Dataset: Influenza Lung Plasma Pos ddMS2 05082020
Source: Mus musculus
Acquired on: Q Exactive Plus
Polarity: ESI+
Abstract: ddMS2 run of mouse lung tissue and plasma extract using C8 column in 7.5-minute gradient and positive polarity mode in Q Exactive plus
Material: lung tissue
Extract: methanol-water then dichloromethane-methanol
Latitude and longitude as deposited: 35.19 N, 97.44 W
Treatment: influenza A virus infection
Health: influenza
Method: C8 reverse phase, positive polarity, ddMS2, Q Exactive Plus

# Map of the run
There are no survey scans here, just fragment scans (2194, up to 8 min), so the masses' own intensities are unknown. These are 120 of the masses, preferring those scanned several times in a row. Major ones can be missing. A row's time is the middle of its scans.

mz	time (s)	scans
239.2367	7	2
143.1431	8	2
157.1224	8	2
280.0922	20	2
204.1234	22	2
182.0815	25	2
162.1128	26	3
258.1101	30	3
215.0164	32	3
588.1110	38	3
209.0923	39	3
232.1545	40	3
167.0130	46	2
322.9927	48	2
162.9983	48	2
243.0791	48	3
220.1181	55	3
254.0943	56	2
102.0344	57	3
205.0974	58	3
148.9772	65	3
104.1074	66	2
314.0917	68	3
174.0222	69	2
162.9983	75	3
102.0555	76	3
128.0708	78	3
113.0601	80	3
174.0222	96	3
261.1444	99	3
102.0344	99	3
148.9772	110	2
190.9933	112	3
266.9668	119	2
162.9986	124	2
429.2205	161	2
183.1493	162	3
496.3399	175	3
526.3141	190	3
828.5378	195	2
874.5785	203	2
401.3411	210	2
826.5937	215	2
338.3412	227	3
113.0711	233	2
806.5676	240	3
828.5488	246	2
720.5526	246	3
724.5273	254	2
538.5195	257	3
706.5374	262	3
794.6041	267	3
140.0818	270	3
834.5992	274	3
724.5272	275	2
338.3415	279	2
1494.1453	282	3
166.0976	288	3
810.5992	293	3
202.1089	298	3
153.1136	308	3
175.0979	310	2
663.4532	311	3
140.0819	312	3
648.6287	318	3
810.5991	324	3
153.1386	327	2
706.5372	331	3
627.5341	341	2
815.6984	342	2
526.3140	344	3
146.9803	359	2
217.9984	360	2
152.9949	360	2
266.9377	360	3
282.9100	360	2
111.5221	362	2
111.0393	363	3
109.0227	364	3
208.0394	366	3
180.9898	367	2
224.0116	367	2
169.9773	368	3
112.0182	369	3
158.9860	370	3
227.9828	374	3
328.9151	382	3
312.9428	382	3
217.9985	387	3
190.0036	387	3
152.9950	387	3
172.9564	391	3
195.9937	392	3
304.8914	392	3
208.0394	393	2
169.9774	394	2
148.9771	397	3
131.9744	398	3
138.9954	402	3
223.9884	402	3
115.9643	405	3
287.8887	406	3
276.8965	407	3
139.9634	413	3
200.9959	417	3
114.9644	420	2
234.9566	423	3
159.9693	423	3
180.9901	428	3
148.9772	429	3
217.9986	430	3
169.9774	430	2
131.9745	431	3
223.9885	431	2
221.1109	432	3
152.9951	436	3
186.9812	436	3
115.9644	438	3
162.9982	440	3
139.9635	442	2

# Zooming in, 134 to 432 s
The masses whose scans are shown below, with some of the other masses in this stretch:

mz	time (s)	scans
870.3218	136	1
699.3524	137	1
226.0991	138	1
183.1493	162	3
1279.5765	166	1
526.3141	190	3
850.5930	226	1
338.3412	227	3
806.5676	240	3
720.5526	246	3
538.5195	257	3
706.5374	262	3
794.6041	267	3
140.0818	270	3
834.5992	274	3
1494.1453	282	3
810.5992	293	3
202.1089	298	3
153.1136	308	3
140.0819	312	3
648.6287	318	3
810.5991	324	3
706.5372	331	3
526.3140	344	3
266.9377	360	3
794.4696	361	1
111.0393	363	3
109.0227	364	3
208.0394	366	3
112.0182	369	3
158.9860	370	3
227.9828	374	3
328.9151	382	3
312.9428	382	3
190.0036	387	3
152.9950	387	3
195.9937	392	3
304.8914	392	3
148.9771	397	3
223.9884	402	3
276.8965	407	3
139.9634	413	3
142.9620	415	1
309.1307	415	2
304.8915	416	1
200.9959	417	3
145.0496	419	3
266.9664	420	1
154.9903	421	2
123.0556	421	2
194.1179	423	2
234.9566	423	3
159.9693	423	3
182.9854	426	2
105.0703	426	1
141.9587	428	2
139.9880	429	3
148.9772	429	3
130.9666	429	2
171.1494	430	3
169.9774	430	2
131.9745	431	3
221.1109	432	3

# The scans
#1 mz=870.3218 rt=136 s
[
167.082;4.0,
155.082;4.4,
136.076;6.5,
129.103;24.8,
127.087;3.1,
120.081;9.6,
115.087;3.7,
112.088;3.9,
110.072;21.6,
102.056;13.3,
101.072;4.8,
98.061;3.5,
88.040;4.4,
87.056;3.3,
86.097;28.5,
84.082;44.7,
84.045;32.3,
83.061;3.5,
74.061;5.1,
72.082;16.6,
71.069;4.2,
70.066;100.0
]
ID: Fragments with one fitting formula: 120.081 C8H10N+, 110.072 C5H8N3+, 102.056 C4H8NO2+, 86.097 C5H12N+, 84.082 C5H10N+, 84.045 C4H6NO+, 74.061 C3H8NO+, 72.082 C4H10N+, 70.066 C4H8N+.

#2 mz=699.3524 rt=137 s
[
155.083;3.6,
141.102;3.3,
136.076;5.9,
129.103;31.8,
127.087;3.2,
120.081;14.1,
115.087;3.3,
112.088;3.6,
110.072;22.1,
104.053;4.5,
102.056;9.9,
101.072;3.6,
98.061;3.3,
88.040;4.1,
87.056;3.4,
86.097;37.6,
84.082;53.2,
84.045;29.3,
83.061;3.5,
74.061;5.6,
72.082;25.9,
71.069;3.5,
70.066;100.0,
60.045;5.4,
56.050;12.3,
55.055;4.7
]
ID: Fragments with one fitting formula: 120.081 C8H10N+, 110.072 C5H8N3+, 102.056 C4H8NO2+, 86.097 C5H12N+, 84.082 C5H10N+, 84.045 C4H6NO+, 74.061 C3H8NO+, 72.082 C4H10N+, 70.066 C4H8N+, 60.045 C2H6NO+, 56.050 C3H6N+.

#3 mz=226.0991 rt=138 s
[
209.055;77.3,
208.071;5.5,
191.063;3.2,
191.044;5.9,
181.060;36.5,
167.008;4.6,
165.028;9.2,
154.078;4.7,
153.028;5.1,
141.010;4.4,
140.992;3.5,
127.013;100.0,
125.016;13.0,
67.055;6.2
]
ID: Tentative composition C12H17ClNO+. This scan alone may not settle the call. Some main peaks are unassigned, so the spectrum may be mixed.

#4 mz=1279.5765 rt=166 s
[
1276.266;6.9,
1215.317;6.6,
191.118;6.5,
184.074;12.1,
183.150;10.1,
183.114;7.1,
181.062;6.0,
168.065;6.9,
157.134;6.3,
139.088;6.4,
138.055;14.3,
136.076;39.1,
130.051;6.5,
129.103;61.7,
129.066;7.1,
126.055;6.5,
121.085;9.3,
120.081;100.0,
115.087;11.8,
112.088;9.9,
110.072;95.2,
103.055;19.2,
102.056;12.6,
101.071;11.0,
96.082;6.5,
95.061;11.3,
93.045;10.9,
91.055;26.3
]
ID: Fragments with one fitting formula: 139.088 C7H11N2O+, 130.051 C5H8NO3+, 129.103 C6H13N2O+, 129.066 C5H9N2O2+, 120.081 C8H10N+, 115.087 C5H11N2O+, 112.088 C5H10N3+, 110.072 C5H8N3+, 103.055 C8H7+, 102.056 C4H8NO2+, 101.071 C4H9N2O+, 96.082 C6H10N+, 95.061 C5H7N2+, 93.045 C5H5N2+, 91.055 C7H7+.

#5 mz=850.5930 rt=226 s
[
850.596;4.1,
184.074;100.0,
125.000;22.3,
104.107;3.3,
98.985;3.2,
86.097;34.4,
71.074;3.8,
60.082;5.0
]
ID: Tentatively the lipid PC 40:6;O (C48H84NO9P, [M+H]+). (p = 0.68).
Peaks:
- 60.082 C3H10N+
- 86.097 C5H12N+
- 125.000 C2H6O4P+
- 184.074 C5H15NO4P+
- 850.596 C48H85NO9P+ (precursor)

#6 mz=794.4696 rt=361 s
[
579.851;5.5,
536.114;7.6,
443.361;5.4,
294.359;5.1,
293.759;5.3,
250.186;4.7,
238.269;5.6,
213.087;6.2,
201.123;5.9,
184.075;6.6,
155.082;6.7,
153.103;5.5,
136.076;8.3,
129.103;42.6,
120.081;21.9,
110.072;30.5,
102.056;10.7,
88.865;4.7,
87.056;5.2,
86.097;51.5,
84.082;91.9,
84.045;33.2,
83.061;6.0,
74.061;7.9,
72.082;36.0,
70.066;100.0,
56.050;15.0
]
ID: Fragments with one fitting formula: 120.081 C8H10N+, 110.072 C5H8N3+, 102.056 C4H8NO2+, 87.056 C3H7N2O+, 86.097 C5H12N+, 84.082 C5H10N+, 84.045 C4H6NO+, 83.061 C4H7N2+, 74.061 C3H8NO+, 72.082 C4H10N+, 70.066 C4H8N+, 56.050 C3H6N+.

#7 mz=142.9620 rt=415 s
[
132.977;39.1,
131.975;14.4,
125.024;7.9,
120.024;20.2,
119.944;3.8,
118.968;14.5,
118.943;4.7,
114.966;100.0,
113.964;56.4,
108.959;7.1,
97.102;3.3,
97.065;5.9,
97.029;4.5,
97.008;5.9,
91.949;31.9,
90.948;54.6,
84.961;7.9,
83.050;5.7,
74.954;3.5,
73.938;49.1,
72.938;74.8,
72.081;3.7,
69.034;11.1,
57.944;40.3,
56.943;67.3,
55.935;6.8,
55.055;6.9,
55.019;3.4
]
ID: Reads as inorganic or metal-containing ion. (p = 0.80)

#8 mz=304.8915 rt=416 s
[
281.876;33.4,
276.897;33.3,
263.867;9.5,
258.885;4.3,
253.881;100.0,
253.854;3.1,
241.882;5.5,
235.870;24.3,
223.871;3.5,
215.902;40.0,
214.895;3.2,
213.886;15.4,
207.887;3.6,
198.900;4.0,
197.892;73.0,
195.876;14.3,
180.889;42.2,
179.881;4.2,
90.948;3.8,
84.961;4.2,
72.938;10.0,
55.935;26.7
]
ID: Reads as inorganic or metal-containing ion. (p = 0.80)

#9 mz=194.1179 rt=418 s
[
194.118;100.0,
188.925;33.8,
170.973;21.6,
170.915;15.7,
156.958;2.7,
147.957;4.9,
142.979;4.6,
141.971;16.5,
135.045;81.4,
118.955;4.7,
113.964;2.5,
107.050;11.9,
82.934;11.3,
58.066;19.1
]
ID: [M]+ of C11H16NO2; a weak lead is (4-carboxyphenyl)methyl-trimethylazanium, C[N+](C)(C)Cc1ccc(C(=O)O)cc1 or something close to it. (p = 0.51).
Peaks:
- 58.066 C3H8N+ (loss of C8H8O2)
- 107.050 C7H7O+ (loss of C4H9NO)
- 135.045 C8H7O2+ (loss of C3H9N)
- 194.118 C11H16NO2+ (precursor)
Chance of each structure for C11H16NO2 [M]+:
- (4-carboxyphenyl)methyl-trimethylazanium, C[N+](C)(C)Cc1ccc(C(=O)O)cc1, p=0.38
- (3-carboxyphenyl)methyl-trimethylazanium, C[N+](C)(C)Cc1cccc(C(=O)O)c1, p=0.03
- not listed, p=0.59

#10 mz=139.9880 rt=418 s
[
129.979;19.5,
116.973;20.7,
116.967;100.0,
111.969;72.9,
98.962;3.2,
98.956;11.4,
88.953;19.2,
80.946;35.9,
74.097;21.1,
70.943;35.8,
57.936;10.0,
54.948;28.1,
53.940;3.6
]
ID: Reads as inorganic or metal-containing ion. (p = 0.80)

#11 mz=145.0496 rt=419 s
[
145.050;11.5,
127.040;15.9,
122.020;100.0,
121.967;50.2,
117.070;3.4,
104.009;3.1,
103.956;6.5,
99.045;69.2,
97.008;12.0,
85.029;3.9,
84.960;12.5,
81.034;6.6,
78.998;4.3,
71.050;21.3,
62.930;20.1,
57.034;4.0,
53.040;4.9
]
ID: Ion formula C6H9O4+; adduct and structure open. Some main peaks are unassigned, so the spectrum may be mixed.

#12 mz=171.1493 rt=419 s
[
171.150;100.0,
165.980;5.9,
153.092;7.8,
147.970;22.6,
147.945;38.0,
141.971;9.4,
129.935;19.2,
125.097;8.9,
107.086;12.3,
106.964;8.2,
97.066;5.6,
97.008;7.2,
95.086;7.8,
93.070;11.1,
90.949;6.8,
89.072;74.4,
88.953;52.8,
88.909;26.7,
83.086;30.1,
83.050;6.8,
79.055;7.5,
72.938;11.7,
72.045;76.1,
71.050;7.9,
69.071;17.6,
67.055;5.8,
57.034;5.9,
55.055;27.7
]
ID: C9H19N2O+; most likely C9H18N2O as [M+H]+. No structure assigned. (p = 0.86).
Peaks:
- 55.055 C4H7+ (loss of C5H12N2O)
- 57.034 C3H5O+ (loss of C6H14N2)
- 67.055 C5H7+ (loss of C4H12N2O)
- 69.071 C5H9+ (loss of C4H10N2O)
- 71.050 C4H7O+ (loss of C5H12N2)
- 72.045 C3H6NO+ (loss of C6H13N)
- 79.055 C6H7+
- 83.050 C5H7O+ (loss of C4H12N2)
- 83.086 C6H11+ (loss of C3H8N2O)
- 89.072 C3H9N2O+ (loss of C6H10)
- 93.070 C7H9+
- 95.086 C7H11+ (loss of C2H8N2O)
- 97.066 C6H9O+ (loss of C3H10N2)
- 107.086 C8H11+
- 125.097 C8H13O+ (loss of CH6N2)
- 171.150 C9H19N2O+ (precursor)
Chance of each structure for C9H18N2O [M+H]+:
- 3-Cyclohexyl-1,1-dimethylurea, CN(C)C(=O)NC1CCCCC1, p=0.39
- not listed, p=0.61

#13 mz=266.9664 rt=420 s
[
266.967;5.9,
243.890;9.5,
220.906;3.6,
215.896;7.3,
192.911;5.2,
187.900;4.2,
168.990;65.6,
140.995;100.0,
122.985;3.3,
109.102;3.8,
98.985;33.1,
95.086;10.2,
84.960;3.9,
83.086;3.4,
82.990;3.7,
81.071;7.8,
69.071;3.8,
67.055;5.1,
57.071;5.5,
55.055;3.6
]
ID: Tentative composition C3H9O10P2+. This spectrum alone may not be enough to confirm it. (p = 0.76).
Peaks:
- 98.985 H4O4P+ (loss of C3H5O6P)
- 140.995 C2H6O5P+ (loss of CH3O5P)
- 168.990 C3H6O6P+ (loss of H3PO4)
- 266.967 C3H9O10P2+ (precursor)
Chance of each structure for C3H8O10P2 [M+H]+:
- 2,3-Bisphosphoglyceric acid, O=C(O)C(COP(=O)(O)O)OP(=O)(O)O, p=0.31
- 1,3-Bisphosphoglyceric acid, O=C(OP(=O)(O)O)C(O)COP(=O)(O)O, p=0.24
- phosphono 3-hydroxy-2-phosphonooxypropanoate, O=C(OP(=O)(O)O)C(CO)OP(=O)(O)O, p=0.06
- (1,2-dihydroxy-3-oxo-3-phosphonooxypropyl)phosphonic acid, O=C(OP(=O)(O)O)C(O)C(O)P(=O)(O)O, p=0.05
- not listed, p=0.34

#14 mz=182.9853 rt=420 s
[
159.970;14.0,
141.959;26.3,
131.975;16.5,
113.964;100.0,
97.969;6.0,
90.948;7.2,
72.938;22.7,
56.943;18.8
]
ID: Reads as inorganic or metal-containing ion. (p = 0.80)

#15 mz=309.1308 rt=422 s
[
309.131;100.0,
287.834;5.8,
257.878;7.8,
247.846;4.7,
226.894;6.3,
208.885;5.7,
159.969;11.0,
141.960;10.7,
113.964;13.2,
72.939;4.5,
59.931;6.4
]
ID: Tentative composition C14H22NaO6+. Another ion of the same compound would help confirm this.

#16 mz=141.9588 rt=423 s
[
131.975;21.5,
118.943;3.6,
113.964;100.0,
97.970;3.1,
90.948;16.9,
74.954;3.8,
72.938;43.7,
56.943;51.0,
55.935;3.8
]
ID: Reads as inorganic or metal-containing ion. (p = 0.80)

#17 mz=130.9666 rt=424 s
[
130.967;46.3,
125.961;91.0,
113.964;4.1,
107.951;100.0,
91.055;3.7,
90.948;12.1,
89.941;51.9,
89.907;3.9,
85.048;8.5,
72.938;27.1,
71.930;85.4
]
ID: Reads as inorganic or metal-containing ion. (p = 0.80)

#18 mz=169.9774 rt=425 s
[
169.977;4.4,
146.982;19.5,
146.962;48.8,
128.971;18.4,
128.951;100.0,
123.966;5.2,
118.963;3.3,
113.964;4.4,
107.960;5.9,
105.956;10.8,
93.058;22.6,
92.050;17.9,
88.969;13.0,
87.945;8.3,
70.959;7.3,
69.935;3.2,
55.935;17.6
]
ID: Reads as inorganic or metal-containing ion. (p = 0.80)

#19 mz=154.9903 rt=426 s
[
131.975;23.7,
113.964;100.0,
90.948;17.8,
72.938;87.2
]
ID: Reads as inorganic or metal-containing ion. (p = 0.80)

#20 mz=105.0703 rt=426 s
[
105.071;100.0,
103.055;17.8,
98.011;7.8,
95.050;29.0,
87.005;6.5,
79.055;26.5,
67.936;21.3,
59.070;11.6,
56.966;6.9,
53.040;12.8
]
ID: Ion formula C8H9+; adduct and structure open.

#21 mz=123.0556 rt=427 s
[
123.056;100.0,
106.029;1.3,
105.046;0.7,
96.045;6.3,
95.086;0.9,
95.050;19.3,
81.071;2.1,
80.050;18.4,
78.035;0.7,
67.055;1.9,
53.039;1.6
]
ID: Ion formula C6H7N2O+; adduct and structure open. (p = 1.00). Likely class: Pyridines and derivatives.
Peaks:
- 53.039 C4H5+ (loss of C2H2N2O)
- 67.055 C5H7+ (loss of CN2O)
- 80.050 C5H6N+ (loss of HNCO)
- 96.045 C5H6NO+ (loss of HCN)
- 106.029 C6H4NO+ (loss of NH3)
- 123.056 C6H7N2O+ (precursor)

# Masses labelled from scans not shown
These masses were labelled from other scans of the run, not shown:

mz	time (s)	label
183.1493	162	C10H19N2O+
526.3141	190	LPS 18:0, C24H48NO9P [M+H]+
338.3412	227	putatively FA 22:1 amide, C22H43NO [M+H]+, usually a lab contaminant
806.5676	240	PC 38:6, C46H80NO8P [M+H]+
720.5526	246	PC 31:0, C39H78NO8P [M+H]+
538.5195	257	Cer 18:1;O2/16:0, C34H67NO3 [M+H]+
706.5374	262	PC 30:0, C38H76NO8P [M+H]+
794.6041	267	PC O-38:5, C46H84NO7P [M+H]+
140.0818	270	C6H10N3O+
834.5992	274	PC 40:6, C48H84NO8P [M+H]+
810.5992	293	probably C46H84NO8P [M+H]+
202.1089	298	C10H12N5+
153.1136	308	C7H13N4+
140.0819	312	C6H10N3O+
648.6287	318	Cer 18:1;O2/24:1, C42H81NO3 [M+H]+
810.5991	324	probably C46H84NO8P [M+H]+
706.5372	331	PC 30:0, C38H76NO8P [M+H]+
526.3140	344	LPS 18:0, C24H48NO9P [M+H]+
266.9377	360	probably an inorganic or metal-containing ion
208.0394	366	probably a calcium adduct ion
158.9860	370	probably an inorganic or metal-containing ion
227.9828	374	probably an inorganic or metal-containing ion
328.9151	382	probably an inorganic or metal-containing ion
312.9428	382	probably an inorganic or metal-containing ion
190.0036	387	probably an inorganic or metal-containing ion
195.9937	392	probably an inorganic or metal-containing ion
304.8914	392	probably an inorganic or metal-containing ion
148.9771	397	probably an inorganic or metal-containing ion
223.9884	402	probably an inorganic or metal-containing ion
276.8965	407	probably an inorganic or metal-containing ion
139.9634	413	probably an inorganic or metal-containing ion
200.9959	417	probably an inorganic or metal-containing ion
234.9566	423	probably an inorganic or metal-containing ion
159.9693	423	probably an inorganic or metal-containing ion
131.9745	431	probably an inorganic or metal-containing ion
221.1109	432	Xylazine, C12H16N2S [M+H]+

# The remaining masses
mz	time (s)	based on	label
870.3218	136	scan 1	no label
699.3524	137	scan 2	no label
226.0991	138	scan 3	tentatively C12H17ClNO+ (the spectrum may be mixed)
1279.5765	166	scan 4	no label
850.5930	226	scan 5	tentatively PC 40:6;O, C48H84NO9P [M+H]+
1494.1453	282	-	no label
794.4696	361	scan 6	no label
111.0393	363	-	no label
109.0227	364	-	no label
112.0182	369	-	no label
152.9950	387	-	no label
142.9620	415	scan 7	probably an inorganic or metal-containing ion
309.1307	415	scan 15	tentatively C14H22NaO6+
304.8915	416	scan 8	probably an inorganic or metal-containing ion
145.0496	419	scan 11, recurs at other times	probably C6H9O4+ (the spectrum may be mixed) (perhaps background, or a peak's tail)
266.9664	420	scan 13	tentatively C3H9O10P2+
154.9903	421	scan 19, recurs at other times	probably an inorganic or metal-containing ion (perhaps background, or a peak's tail)
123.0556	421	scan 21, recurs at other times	C6H7N2O+ (perhaps background, or a peak's tail)
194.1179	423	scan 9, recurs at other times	tentatively (4-carboxyphenyl)methyl-trimethylazanium or an isomer, C11H16NO2 [M]+, usually a lab contaminant (perhaps background, or a peak's tail)
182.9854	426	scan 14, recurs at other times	probably an inorganic or metal-containing ion (perhaps background, or a peak's tail)
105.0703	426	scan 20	probably C8H9+
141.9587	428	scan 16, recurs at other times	probably an inorganic or metal-containing ion (perhaps background, or a peak's tail)
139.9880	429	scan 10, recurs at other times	probably an inorganic or metal-containing ion (perhaps background, or a peak's tail)
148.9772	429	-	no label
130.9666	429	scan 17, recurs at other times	probably an inorganic or metal-containing ion (perhaps background, or a peak's tail)
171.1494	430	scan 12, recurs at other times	probably C9H18N2O [M+H]+ (perhaps background, or a peak's tail)
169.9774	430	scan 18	probably an inorganic or metal-containing ion